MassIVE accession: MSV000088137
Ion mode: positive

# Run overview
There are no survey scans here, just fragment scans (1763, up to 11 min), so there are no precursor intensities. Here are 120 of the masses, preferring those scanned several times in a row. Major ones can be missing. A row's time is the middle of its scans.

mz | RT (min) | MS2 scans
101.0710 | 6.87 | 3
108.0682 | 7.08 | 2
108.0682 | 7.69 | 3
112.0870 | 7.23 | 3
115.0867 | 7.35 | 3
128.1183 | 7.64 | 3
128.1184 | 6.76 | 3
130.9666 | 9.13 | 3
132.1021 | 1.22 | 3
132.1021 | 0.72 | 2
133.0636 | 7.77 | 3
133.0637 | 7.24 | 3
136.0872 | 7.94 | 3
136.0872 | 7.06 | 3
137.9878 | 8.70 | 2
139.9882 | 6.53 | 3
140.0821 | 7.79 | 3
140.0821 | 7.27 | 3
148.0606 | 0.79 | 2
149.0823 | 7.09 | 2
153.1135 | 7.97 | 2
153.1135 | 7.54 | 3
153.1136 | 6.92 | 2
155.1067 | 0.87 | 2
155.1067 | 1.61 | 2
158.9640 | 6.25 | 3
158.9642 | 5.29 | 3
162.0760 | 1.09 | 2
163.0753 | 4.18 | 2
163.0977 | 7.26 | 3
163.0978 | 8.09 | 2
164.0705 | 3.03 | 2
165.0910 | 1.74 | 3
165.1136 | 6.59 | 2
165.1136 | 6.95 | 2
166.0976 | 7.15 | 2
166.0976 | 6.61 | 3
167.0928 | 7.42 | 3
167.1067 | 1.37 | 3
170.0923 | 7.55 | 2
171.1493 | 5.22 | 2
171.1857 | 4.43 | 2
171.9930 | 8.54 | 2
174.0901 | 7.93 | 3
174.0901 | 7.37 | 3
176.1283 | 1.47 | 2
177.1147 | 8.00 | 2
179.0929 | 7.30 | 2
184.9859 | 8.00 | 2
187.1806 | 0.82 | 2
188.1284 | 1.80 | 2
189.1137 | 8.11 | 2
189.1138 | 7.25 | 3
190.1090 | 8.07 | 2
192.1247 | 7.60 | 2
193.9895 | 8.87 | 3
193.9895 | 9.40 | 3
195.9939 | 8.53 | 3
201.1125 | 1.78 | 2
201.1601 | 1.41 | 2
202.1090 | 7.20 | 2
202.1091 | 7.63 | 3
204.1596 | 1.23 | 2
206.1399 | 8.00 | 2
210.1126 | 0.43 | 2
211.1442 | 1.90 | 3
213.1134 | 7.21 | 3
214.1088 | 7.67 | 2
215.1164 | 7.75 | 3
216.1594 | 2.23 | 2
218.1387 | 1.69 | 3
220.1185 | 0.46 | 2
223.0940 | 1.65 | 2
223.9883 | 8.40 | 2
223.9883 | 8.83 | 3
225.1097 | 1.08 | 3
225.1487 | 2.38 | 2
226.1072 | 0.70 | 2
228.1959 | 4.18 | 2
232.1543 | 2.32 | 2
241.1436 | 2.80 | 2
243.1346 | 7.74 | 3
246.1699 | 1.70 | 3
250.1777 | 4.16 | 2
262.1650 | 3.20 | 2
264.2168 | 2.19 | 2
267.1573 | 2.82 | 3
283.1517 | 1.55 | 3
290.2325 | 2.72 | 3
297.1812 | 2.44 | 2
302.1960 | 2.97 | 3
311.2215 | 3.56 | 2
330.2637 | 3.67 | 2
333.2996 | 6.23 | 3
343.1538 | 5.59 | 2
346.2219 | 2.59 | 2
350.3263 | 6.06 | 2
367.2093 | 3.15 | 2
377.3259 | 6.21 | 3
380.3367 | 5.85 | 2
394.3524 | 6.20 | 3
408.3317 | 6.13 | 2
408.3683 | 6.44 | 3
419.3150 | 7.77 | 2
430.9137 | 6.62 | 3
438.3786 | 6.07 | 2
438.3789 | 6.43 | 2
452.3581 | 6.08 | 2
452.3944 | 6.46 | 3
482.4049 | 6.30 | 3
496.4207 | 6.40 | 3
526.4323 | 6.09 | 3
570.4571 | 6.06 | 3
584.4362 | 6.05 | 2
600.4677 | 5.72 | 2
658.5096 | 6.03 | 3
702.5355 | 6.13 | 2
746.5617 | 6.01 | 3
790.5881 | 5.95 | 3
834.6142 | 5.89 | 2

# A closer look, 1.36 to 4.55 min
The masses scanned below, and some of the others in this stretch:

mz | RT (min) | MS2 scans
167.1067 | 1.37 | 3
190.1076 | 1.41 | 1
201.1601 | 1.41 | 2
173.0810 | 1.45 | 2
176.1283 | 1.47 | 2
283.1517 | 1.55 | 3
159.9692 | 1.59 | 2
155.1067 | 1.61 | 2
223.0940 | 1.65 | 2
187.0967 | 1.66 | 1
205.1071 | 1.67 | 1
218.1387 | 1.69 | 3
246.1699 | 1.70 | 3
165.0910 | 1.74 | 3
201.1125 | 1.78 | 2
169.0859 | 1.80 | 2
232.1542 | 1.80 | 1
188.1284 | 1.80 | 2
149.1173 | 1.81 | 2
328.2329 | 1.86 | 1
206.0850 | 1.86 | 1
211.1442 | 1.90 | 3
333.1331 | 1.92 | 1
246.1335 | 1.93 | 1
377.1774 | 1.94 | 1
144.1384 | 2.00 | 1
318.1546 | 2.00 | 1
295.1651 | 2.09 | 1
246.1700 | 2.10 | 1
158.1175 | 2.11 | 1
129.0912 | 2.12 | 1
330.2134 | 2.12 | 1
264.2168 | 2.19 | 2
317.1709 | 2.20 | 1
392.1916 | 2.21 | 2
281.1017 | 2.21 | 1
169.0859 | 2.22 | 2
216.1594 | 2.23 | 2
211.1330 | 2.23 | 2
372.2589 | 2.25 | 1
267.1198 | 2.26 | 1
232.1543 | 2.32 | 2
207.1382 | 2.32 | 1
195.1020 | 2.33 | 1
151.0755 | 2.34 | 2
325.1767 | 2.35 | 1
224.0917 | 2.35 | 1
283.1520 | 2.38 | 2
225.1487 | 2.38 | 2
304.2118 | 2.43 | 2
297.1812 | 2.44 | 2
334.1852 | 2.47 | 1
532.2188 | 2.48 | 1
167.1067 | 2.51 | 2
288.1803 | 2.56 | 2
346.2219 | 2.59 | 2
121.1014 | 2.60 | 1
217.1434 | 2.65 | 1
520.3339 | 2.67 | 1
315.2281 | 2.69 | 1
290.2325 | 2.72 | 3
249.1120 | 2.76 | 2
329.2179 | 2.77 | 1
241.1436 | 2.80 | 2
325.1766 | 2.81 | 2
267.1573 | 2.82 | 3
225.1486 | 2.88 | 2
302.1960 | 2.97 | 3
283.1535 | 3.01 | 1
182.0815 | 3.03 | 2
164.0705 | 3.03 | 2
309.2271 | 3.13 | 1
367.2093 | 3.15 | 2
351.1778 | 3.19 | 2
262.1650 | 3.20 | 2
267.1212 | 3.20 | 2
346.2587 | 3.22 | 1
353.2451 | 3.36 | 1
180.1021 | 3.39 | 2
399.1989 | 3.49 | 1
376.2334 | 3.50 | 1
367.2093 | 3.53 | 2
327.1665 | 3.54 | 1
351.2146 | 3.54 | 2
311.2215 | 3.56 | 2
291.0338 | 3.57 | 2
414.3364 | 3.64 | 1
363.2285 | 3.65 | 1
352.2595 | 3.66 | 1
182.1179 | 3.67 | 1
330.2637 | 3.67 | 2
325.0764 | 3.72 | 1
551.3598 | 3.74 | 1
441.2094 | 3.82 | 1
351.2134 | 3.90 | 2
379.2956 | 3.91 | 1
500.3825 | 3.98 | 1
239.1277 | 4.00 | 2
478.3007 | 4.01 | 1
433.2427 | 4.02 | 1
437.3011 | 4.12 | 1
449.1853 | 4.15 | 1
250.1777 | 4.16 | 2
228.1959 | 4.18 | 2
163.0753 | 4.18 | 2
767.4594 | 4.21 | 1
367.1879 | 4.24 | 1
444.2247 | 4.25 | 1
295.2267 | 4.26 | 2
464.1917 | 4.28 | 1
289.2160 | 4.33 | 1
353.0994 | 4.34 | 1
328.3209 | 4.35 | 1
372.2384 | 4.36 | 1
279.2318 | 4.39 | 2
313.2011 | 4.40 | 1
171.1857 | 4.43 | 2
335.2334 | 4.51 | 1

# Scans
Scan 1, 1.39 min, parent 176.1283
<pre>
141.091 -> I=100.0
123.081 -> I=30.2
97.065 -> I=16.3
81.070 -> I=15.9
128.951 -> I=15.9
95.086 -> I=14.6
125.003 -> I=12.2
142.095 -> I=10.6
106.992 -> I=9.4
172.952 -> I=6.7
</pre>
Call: Likely formula C8H14O3 ([M+NH4]+, ion C8H18NO3+).
Ranked candidates for C8H14O3 [M+NH4]+: 5-ethyl-5-[(1R)-1-hydroxyethyl]oxolan-2-one, CCC1(C(C)O)CCC(=O)O1 0.05; 4-ethyl-5-oxohexanoic acid, CCC(CCC(=O)O)C(C)=O 0.05; 6-(1-hydroxyethyl)-5-methyloxan-2-one, CC(O)C1OC(=O)CCC1C 0.04; not listed 0.86
Annotated peaks: 81.070 C6H9+; 95.086 C7H11+; 97.065 C6H9O+; 123.081 C8H11O+; 141.091 C8H13O2+

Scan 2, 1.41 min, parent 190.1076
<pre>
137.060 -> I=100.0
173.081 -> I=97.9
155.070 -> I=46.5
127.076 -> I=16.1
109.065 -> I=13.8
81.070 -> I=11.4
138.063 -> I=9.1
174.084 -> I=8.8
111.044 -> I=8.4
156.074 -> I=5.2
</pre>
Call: The ion is C8H16NO4+.
Annotated peaks: 81.070 C6H9+; 109.065 C7H9O+; 111.044 C6H7O2+; 127.076 C7H11O2+; 137.060 C8H9O2+; 155.070 C8H11O3+; 173.081 C8H13O4+

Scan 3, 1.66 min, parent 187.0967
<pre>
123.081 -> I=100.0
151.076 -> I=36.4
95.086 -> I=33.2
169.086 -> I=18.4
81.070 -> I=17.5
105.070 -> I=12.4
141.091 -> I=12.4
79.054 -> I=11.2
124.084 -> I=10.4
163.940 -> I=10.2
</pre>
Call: The ion is C9H15O4+.
Annotated peaks: 79.054 C6H7+; 81.070 C6H9+; 95.086 C7H11+; 105.070 C8H9+; 123.081 C8H11O+; 141.091 C8H13O2+; 151.076 C9H11O2+; 169.086 C9H13O3+

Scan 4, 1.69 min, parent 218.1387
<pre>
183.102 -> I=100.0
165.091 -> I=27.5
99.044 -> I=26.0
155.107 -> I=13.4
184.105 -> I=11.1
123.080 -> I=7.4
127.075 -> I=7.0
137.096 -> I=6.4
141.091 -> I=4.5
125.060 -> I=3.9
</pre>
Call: Likely formula C10H16O4 ([M+NH4]+, ion C10H20NO4+).
Ranked candidates for C10H16O4 [M+NH4]+: 6,9-dioxo-decanoic acid, CC(=O)CCC(=O)CCCCC(=O)O 0.18; not listed 0.82
Annotated peaks: 99.044 C5H7O2+; 123.080 C8H11O+; 127.075 C7H11O2+; 137.096 C9H13O+; 141.091 C8H13O2+; 155.107 C9H15O2+; 165.091 C10H13O2+; 183.102 C10H15O3+

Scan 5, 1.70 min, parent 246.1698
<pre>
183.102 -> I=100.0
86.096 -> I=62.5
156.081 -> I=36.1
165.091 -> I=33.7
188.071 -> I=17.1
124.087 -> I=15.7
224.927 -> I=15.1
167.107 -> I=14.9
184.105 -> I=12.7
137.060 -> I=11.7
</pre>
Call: The ion is C12H24NO4+.
Annotated peaks: 165.091 C10H13O2+; 167.107 C10H15O2+; 183.102 C10H15O3+

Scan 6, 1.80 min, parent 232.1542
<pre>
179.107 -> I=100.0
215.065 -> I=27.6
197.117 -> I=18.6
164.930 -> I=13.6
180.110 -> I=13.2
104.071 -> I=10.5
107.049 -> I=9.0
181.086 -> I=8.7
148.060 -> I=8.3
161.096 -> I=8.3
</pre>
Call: Likely formula C11H18O4 ([M+NH4]+, ion C11H22NO4+).
Annotated peaks: 107.049 C7H7O+; 161.096 C11H13O+; 179.107 C11H15O2+; 197.117 C11H17O3+

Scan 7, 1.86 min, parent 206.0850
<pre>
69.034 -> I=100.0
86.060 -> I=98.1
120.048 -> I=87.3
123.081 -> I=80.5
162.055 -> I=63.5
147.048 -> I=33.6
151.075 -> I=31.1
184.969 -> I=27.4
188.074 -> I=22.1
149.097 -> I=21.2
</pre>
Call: Likely formula C8H15NO3S ([M+H]+, ion C8H16NO3S+).
Annotated peaks: 69.034 C4H5O+; 86.060 C4H8NO+; 120.048 C4H10NOS+; 123.081 C8H11O+; 147.048 C6H11O2S+; 188.074 C8H14NO2S+

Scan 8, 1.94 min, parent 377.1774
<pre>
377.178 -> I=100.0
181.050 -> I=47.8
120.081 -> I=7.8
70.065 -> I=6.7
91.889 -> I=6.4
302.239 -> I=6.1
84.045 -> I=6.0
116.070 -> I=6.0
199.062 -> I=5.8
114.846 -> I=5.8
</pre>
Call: Fragments with one fitting formula: 120.081 C8H10N+, 116.070 C5H10NO2+, 84.045 C4H6NO+, 70.065 C4H8N+. Commonly read as 120.081 (phenylalanine immonium), though other structures fit.

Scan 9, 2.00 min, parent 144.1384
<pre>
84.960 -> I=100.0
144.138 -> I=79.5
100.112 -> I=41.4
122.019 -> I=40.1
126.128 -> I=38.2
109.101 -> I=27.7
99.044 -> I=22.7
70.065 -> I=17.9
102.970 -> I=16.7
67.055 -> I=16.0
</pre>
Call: Likely formula C8H17NO ([M+H]+, ion C8H18NO+).

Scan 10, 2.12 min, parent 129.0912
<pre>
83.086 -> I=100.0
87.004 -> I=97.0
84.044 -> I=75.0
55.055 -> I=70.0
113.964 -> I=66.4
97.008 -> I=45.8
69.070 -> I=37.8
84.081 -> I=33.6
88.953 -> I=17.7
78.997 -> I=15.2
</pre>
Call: Losses from the precursor: CH2O2 to 83.086, C2H4O2 to 69.070. Fragments with one fitting formula: 84.081 C5H10N+, 84.044 C4H6NO+, 83.086 C6H11+, 69.070 C5H9+, 55.055 C4H7+. Commonly read as 84.081 (lysine or pipecolate immonium), 84.044 (glutamate or glutamine fragment), though other structures fit.

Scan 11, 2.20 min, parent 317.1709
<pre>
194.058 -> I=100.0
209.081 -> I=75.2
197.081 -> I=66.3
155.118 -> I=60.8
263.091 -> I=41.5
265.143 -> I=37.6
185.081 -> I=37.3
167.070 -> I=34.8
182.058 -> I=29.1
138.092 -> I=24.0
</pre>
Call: Losses from the precursor: C6H10O5 to 155.118. Fragments with one fitting formula: 155.118 C8H15N2O+, 138.092 C8H12NO+.

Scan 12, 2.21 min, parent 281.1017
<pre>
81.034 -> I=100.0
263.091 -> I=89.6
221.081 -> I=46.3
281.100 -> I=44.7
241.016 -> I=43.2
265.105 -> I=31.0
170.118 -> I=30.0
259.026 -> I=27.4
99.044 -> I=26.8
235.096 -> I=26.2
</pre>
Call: Losses from the precursor: H2O to 263.091, CH2O2 to 235.096, C2H4O2 to 221.081. Fragments with one fitting formula: 99.044 C5H7O2+, 81.034 C5H5O+.

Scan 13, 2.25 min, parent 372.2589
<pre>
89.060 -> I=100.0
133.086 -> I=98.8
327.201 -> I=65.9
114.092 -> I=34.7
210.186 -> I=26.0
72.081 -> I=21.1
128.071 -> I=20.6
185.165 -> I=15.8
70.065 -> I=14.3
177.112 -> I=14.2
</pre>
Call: Best ion formula, uncertain: C16H38NO8+. Class: Organooxygen compounds.
Annotated peaks: 89.060 C4H9O2+; 133.086 C6H13O3+; 177.112 C8H17O4+; 210.186 C13H24NO+; 327.201 C14H31O8+

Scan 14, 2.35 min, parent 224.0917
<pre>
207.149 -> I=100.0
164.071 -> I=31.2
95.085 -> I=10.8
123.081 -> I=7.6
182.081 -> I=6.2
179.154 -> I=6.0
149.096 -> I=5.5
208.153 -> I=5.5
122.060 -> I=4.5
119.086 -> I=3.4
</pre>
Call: Likely formula C11H13NO4 ([M+H]+, ion C11H14NO4+). Much of the strong signal is not assigned to this ion.

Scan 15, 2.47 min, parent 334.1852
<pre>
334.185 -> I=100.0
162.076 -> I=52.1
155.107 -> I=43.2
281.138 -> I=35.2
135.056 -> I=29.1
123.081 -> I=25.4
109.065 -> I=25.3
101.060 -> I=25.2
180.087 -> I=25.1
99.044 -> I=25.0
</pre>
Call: The ion is C15H28NO7+. A better scan would help confirm this.
Annotated peaks: 99.044 C5H7O2+; 101.060 C5H9O2+; 109.065 C7H9O+; 123.081 C8H11O+; 155.107 C9H15O2+; 162.076 C6H12NO4+; 180.087 C6H14NO5+; 281.138 C15H21O5+; 334.185 precursor

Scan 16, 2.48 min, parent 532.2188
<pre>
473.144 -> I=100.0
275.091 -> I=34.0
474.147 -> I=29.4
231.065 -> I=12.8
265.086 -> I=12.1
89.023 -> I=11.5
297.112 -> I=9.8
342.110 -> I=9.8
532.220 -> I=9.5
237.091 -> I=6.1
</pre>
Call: Best ion formula, uncertain: C27H34NO10+. A better scan would help confirm this.
Annotated peaks: 89.023 C3H5O3+; 231.065 C13H11O4+; 237.091 C16H13O2+; 265.086 C17H13O3+; 275.091 C15H15O5+; 297.112 C18H17O4+; 473.144 C24H25O10+; 532.220 precursor

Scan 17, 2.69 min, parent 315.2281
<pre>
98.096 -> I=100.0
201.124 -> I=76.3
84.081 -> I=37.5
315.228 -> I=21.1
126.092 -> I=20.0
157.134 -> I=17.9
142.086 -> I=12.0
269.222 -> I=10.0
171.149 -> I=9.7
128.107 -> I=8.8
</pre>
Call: Best ion formula, uncertain: C16H31N2O4+.
Annotated peaks: 84.081 C5H10N+; 98.096 C6H12N+; 126.092 C7H12NO+; 128.107 C7H14NO+; 142.086 C7H12NO2+; 157.134 C8H17N2O+; 171.149 C9H19N2O+; 201.124 C9H17N2O3+; 269.222 C15H29N2O2+; 315.228 precursor

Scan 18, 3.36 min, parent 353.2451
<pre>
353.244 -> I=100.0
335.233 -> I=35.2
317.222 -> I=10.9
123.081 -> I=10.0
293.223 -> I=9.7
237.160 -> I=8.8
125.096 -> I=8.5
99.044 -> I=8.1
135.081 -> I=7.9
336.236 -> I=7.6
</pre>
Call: Best ion formula, uncertain: C22H34NaO2+.
Annotated peaks: 99.044 C5H7O2+; 123.081 C8H11O+; 125.096 C8H13O+; 135.081 C9H11O+; 353.244 precursor

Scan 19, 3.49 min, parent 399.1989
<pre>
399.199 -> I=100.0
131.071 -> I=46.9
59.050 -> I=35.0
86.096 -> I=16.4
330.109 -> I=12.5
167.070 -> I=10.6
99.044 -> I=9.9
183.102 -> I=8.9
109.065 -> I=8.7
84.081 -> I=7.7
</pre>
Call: Fragments with one fitting formula: 131.071 C6H11O3+, 109.065 C7H9O+, 99.044 C5H7O2+, 86.096 C5H12N+, 84.081 C5H10N+, 59.050 C3H7O+. Commonly read as 86.096 (leucine or isoleucine immonium), 84.081 (lysine or pipecolate immonium), though other structures fit.

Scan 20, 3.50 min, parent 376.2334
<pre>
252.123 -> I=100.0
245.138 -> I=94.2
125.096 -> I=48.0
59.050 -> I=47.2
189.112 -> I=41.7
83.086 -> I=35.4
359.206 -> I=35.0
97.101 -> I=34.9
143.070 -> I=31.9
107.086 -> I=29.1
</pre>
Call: Likely formula C18H30O7 ([M+NH4]+, ion C18H34NO7+).
Annotated peaks: 59.050 C3H7O+; 83.086 C6H11+; 97.101 C7H13+; 107.086 C8H11+; 125.096 C8H13O+; 143.070 C7H11O3+; 189.112 C9H17O4+; 245.138 C12H21O5+; 359.206 C18H31O7+

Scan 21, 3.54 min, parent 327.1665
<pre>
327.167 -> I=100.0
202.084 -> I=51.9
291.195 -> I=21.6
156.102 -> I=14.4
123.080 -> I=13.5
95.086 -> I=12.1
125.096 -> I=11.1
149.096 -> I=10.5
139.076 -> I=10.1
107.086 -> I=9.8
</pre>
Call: Fragments with one fitting formula: 156.102 C8H14NO2+, 149.096 C10H13O+, 139.076 C8H11O2+, 125.096 C8H13O+, 123.080 C8H11O+, 107.086 C8H11+, 95.086 C7H11+.

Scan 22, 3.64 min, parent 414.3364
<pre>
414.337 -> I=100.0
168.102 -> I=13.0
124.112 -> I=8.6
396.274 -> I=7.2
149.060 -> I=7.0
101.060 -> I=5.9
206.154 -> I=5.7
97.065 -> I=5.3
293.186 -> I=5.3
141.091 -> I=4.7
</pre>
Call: Likely formula C27H43NO2 ([M+H]+, ion C27H44NO2+). Class: Steroids and steroid derivatives.
Ranked candidates for C27H43NO2 [M+H]+: Rubijervine, CC1CCC2C(C)C3C(CC4C5CC=C6CC(O)CCC6(C)C5CC(O)C43C)N2C1 0.33; CC1CC=C(C(C)C2C(O)CC3C4CC=C5CC(O)CCC5(C)C4CCC32C)NC1 0.03; Etioline, CC1CCC(C(C)C2C(O)CC3C4CC=C5CC(O)CCC5(C)C4CCC32C)=NC1 0.03; not listed 0.61
Annotated peaks: 97.065 C6H9O+; 101.060 C5H9O2+; 124.112 C8H14N+; 141.091 C8H13O2+; 149.060 C9H9O2+; 168.102 C9H14NO2+; 206.154 C13H20NO+; 414.337 precursor

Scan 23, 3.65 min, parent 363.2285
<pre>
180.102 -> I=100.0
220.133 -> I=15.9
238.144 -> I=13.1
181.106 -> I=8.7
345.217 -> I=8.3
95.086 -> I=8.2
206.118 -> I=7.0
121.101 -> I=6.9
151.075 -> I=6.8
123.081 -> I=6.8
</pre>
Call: Likely formula C20H30N2O4 ([M+H]+, ion C20H31N2O4+). A better scan would help confirm this.
Annotated peaks: 95.086 C7H11+; 121.101 C9H13+; 123.081 C8H11O+; 151.075 C9H11O2+; 180.102 C10H14NO2+; 206.118 C12H16NO2+; 220.133 C13H18NO2+; 238.144 C13H20NO3+; 345.217 C20H29N2O3+

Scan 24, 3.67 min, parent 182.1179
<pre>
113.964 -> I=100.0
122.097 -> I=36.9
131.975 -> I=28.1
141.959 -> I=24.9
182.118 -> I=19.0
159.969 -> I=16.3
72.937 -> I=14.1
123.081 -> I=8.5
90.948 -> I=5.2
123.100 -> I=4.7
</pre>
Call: The ion is C10H16NO2+. A better scan would help confirm this. Much of the strong signal is not assigned to this ion.

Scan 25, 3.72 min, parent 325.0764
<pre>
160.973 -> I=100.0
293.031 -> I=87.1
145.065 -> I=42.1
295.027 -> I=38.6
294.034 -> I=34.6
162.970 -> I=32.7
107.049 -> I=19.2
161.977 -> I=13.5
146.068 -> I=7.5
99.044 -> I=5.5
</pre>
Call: Fragments with one fitting formula: 107.049 C7H7O+, 99.044 C5H7O2+.

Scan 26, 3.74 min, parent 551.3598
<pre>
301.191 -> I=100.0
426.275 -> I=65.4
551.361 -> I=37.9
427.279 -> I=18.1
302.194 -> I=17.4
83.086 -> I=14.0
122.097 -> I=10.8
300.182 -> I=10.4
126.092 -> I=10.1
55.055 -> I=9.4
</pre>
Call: Best ion formula, uncertain: C32H47N4O4+.
Annotated peaks: 55.055 C4H7+; 83.086 C6H11+; 122.097 C8H12N+; 126.092 C7H12NO+; 300.182 C18H24N2O2+•; 301.191 C18H25N2O2+; 426.275 C25H36N3O3+; 551.361 precursor

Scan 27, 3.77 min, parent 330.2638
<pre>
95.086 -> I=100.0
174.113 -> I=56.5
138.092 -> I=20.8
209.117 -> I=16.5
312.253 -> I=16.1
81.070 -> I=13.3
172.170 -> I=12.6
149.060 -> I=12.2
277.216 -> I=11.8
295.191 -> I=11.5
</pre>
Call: The ion is C18H36NO4+.
Annotated peaks: 81.070 C6H9+; 95.086 C7H11+; 149.060 C9H9O2+; 172.170 C10H22NO+; 174.113 C8H16NO3+; 277.216 C18H29O2+; 312.253 C18H34NO3+

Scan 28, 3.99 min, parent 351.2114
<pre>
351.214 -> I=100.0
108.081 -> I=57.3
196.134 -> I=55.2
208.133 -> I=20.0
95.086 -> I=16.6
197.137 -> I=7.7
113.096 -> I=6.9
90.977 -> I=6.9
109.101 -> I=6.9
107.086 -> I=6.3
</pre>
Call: Fragments with one fitting formula: 113.096 C7H13O+, 109.101 C8H13+, 108.081 C7H10N+, 107.086 C8H11+, 95.086 C7H11+.

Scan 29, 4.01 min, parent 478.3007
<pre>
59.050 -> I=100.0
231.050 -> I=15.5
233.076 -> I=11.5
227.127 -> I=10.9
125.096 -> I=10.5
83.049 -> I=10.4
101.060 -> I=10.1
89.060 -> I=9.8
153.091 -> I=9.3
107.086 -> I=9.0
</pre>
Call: Likely formula C23H40O9 ([M+NH4]+, ion C23H44NO9+). A better scan would help confirm this.
Annotated peaks: 59.050 C3H7O+; 83.049 C5H7O+; 89.060 C4H9O2+; 101.060 C5H9O2+; 107.086 C8H11+; 125.096 C8H13O+; 153.091 C9H13O2+; 227.127 C12H19O4+; 231.050 C9H11O7+

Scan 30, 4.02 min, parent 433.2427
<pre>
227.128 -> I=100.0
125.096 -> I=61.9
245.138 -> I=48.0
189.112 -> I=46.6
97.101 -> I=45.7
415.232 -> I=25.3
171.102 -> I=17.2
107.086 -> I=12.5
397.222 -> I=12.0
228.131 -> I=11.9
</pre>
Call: Likely magnesium adduct ion: MgC18H39N3O5S+.

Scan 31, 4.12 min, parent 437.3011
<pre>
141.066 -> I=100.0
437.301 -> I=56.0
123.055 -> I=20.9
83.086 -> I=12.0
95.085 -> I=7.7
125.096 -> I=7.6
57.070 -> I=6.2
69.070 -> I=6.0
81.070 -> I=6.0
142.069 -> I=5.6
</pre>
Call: Ranked ion formulas (unconfirmed): C24H41N2O5+ 0.81. Under C24H41N2O5+: fragment formulas: 141.066 C6H9N2O2+, 125.096 C8H13O+, 123.055 C6H7N2O+, 95.085 C7H11+, 83.086 C6H11+, 81.070 C6H9+, 69.070 C5H9+, 57.070 C4H9+.

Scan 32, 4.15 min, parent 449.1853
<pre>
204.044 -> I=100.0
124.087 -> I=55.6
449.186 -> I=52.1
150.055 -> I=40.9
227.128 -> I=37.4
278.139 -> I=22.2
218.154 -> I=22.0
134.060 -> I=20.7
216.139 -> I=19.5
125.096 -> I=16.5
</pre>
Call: Likely formula C21H28N4O5S ([M+H]+, ion C21H29N4O5S+).
Ranked candidates for C21H28N4O5S [M+H]+: CCCCCC(=O)CC(Nc1ccc(S(=O)(=O)Nc2nc(C)cc(C)n2)cc1)C(=O)O (in silico) 0.11; not listed 0.89
Annotated peaks: 124.087 C6H10N3+; 125.096 C8H13O+; 134.060 C8H8NO+; 150.055 C8H8NO2+; 216.139 C14H18NO+; 218.154 C14H20NO+; 227.128 C12H19O4+; 278.139 C15H20NO4+; 449.186 precursor

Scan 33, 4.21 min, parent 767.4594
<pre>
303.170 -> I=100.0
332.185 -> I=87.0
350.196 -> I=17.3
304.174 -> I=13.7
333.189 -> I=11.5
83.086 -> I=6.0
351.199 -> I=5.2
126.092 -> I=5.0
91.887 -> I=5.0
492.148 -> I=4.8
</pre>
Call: Fragments with one fitting formula: 126.092 C7H12NO+, 83.086 C6H11+.

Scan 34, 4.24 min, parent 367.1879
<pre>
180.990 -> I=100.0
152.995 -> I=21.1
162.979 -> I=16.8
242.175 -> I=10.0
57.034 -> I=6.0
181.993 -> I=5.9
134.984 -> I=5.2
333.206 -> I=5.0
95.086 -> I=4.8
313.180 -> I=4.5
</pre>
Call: Likely formula C16H31O7P ([M+H]+, ion C16H32O7P+). Class: Organic phosphonic acids and derivatives.
Ranked candidates for C16H31O7P [M+H]+: CCCCOC(=O)CC(C(=O)O)P(=O)(OCCCC)OCCCC (in silico) 0.07; CCCCOC(=O)CC(C(=O)OCCCC)P(=O)(OCC)OCC (in silico) 0.05; not listed 0.88
Annotated peaks: 57.034 C3H5O+; 95.086 C7H11+; 134.984 C3H4O4P+; 152.995 C3H6O5P+; 162.979 C4H4O5P+; 180.990 C4H6O6P+

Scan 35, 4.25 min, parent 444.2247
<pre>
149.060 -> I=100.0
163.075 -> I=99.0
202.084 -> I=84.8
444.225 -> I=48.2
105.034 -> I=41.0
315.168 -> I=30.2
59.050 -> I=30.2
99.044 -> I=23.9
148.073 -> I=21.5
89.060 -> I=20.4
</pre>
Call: Best ion formula, uncertain: C21H34NO9+. A better scan would help confirm this.
Annotated peaks: 59.050 C3H7O+; 89.060 C4H9O2+; 99.044 C5H7O2+; 105.034 C7H5O+; 149.060 C9H9O2+; 163.075 C10H11O2+; 315.168 C15H25NO6+•; 444.225 precursor

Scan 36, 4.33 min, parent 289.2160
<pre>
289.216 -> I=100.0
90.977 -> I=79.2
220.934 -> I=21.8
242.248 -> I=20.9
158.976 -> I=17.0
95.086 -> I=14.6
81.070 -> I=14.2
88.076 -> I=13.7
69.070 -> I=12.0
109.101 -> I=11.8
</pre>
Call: Best ion formula, uncertain: C19H29O2+.

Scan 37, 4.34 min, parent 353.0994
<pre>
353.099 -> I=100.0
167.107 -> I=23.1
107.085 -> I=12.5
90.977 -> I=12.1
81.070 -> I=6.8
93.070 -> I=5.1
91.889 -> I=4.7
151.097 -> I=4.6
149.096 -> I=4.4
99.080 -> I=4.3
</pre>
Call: Best ion formula, uncertain: C18H18NaO6+.
Ranked candidates for C18H18O6 [M+Na]+: Veratril, COc1ccc(C(=O)C(=O)c2ccc(OC)c(OC)c2)cc1OC 0.14; not listed 0.86
Annotated peaks: 81.070 C6H9+; 93.070 C7H9+; 99.080 C6H11O+; 107.085 C8H11+; 149.096 C10H13O+; 167.107 C10H15O2+; 353.099 precursor

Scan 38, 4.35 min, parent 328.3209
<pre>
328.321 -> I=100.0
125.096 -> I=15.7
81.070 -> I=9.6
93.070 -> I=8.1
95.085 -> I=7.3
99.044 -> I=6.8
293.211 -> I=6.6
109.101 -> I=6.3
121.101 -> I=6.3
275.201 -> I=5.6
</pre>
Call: Best ion formula, uncertain: C20H42NO2+.
Annotated peaks: 81.070 C6H9+; 93.070 C7H9+; 95.085 C7H11+; 99.044 C5H7O2+; 109.101 C8H13+; 121.101 C9H13+; 125.096 C8H13O+; 328.321 precursor

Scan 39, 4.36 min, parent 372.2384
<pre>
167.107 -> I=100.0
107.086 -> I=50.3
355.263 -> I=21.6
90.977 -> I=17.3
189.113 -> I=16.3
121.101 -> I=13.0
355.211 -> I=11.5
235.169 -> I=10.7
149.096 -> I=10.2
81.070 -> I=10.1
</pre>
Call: Likely formula C19H30O6 ([M+NH4]+, ion C19H34NO6+).
Annotated peaks: 81.070 C6H9+; 107.086 C8H11+; 121.101 C9H13+; 149.096 C10H13O+; 167.107 C10H15O2+; 189.113 C9H17O4+; 235.169 C15H23O2+; 355.211 C19H31O6+

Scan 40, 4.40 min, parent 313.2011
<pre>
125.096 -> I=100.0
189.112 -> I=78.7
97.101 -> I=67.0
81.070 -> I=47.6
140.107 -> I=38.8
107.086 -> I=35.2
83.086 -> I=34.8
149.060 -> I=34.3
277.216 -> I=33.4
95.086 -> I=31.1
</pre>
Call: Best ion formula, uncertain: C17H29O5+.
Annotated peaks: 81.070 C6H9+; 83.086 C6H11+; 95.086 C7H11+; 97.101 C7H13+; 107.086 C8H11+; 125.096 C8H13O+; 149.060 C9H9O2+; 189.112 C9H17O4+

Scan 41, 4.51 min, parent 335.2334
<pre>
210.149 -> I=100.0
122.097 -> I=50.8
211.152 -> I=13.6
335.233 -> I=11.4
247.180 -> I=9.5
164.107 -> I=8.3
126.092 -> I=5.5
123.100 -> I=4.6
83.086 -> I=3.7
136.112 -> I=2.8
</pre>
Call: Ranked ion formulas (unconfirmed): C19H31N2O3+ 0.75. The first would be C19H30N2O3 as [M+H]+. Under C19H31N2O3+: fragment formulas: 247.180 C15H23N2O+, 210.149 C12H20NO2+, 164.107 C10H14NO+, 126.092 C7H12NO+, 122.097 C8H12N+.

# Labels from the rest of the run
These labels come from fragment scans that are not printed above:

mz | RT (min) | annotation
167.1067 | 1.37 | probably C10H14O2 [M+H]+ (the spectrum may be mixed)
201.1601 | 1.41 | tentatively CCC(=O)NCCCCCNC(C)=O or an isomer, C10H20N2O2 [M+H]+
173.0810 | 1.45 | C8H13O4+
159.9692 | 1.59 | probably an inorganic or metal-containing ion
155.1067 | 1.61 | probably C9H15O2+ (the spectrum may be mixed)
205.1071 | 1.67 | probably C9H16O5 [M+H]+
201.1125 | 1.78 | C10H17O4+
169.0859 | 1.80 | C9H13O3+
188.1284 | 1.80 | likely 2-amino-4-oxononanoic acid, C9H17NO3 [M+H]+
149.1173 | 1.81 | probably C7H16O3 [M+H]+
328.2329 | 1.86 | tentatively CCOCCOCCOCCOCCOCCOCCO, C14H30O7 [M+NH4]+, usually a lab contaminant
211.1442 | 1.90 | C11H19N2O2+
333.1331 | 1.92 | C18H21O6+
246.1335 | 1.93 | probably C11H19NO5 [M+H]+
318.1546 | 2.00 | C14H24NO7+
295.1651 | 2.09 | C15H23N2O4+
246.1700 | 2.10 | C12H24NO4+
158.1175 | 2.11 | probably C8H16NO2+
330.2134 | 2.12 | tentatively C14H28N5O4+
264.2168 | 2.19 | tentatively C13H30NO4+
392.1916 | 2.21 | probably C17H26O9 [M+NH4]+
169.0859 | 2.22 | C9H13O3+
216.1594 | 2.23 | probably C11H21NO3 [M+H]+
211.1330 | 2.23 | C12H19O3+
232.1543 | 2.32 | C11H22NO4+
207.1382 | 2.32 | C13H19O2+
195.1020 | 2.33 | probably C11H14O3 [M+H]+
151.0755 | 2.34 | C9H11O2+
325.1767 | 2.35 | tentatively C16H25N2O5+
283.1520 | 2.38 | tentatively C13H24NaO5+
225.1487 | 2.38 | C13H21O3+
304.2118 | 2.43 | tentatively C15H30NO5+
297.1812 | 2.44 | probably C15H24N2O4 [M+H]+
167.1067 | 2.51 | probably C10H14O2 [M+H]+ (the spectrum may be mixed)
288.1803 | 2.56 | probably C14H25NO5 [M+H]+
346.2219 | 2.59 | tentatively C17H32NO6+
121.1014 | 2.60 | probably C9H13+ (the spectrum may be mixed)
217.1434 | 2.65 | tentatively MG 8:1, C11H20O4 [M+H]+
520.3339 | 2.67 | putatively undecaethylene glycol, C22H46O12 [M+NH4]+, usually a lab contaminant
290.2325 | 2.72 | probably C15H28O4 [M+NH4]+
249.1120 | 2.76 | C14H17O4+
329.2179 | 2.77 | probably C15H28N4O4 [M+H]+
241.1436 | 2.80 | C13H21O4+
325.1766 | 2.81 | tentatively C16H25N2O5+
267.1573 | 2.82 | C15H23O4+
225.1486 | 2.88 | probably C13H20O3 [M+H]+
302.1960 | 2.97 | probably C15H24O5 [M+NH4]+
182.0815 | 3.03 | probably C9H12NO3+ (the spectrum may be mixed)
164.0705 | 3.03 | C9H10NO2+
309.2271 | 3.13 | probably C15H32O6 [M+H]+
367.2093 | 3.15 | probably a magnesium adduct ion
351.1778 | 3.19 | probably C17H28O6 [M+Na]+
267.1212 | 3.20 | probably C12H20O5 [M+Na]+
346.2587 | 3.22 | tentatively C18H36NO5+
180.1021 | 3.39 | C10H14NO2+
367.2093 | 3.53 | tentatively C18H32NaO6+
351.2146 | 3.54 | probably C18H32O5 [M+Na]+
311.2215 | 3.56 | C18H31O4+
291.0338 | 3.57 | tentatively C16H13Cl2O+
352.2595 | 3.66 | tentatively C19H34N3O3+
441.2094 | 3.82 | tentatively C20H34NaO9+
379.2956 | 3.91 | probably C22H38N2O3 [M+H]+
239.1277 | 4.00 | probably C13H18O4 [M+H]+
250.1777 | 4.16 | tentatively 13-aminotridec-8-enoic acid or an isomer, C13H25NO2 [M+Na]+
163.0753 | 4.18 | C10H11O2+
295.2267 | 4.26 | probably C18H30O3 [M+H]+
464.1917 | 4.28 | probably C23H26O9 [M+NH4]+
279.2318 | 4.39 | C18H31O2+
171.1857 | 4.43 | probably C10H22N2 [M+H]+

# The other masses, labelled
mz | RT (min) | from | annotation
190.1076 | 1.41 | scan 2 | C8H16NO4+
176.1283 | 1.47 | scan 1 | probably C8H14O3 [M+NH4]+
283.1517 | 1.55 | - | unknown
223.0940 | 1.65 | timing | probably [M+Na]+ of the molecule that gives 218.1387 (C10H16O4)
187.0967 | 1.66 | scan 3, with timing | probably [M+H-H2O]+ of the molecule that gives 205.1071 (C9H16O5)
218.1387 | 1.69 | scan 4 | probably C10H16O4 [M+NH4]+
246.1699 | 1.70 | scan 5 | C12H24NO4+
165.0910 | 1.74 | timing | probably [M+H-2H2O]+ of the molecule that gives 218.1387 (C10H16O4)
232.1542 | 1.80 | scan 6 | probably C11H18O4 [M+NH4]+
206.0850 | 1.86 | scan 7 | probably C8H15NO3S [M+H]+
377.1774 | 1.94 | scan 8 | unknown
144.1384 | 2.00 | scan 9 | probably C8H17NO [M+H]+
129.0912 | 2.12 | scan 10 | unknown
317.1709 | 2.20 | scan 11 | unknown
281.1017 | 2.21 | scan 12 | unknown
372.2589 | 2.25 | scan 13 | tentatively C16H38NO8+
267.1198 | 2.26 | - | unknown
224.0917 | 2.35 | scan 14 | probably C11H13NO4 [M+H]+ (the spectrum may be mixed)
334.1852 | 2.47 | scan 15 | probably C15H28NO7+
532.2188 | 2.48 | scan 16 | tentatively C27H34NO10+
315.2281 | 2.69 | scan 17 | tentatively C16H31N2O4+
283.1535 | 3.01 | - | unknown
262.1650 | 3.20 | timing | probably [M+NH4]+ of the molecule that gives 267.1212 (C12H20O5)
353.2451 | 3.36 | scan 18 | tentatively C22H34NaO2+
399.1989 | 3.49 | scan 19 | unknown
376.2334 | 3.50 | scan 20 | probably C18H30O7 [M+NH4]+
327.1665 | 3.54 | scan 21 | unknown
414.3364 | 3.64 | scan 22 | probably C27H43NO2 [M+H]+
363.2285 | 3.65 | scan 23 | probably C20H30N2O4 [M+H]+
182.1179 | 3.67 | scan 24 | probably C10H16NO2+ (the spectrum may be mixed)
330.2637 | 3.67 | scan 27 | C18H36NO4+
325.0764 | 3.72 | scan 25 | unknown
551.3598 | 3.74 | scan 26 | tentatively C32H47N4O4+
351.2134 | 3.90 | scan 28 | unknown
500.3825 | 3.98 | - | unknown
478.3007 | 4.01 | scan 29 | probably C23H40O9 [M+NH4]+
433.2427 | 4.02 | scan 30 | probably a magnesium adduct ion
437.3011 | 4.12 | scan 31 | unknown
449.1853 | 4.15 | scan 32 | probably C21H28N4O5S [M+H]+
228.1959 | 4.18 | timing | probably [M+H]+ of the molecule that gives 250.1777 (tentatively 13-aminotridec-8-enoic acid or an isomer)
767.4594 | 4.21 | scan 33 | unknown
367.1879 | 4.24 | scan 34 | probably C16H31O7P [M+H]+
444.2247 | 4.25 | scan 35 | tentatively C21H34NO9+
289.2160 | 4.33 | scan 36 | tentatively C19H29O2+
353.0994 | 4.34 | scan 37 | tentatively C18H18NaO6+
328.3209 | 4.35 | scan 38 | tentatively C20H42NO2+
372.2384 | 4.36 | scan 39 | probably C19H30O6 [M+NH4]+
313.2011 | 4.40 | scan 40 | tentatively C17H29O5+
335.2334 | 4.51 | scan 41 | unknown

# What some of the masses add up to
- At 1.67 min, 2 masses probably come from one molecule, C9H16O5: 205.1071 [M+H]+ and 187.0967 [M+H-H2O]+.
- At 1.69 min, 3 masses probably come from one molecule, C10H16O4: 218.1387 [M+NH4]+, 223.0940 [M+Na]+ and 165.0910 [M+H-2H2O]+.
- At 3.20 min, 2 masses probably come from one molecule, C12H20O5: 267.1212 [M+Na]+ and 262.1650 [M+NH4]+.
- At 4.16 min, 2 masses probably come from one molecule, tentatively 13-aminotridec-8-enoic acid or an isomer (C13H25NO2): 250.1777 [M+Na]+ and 228.1959 [M+H]+.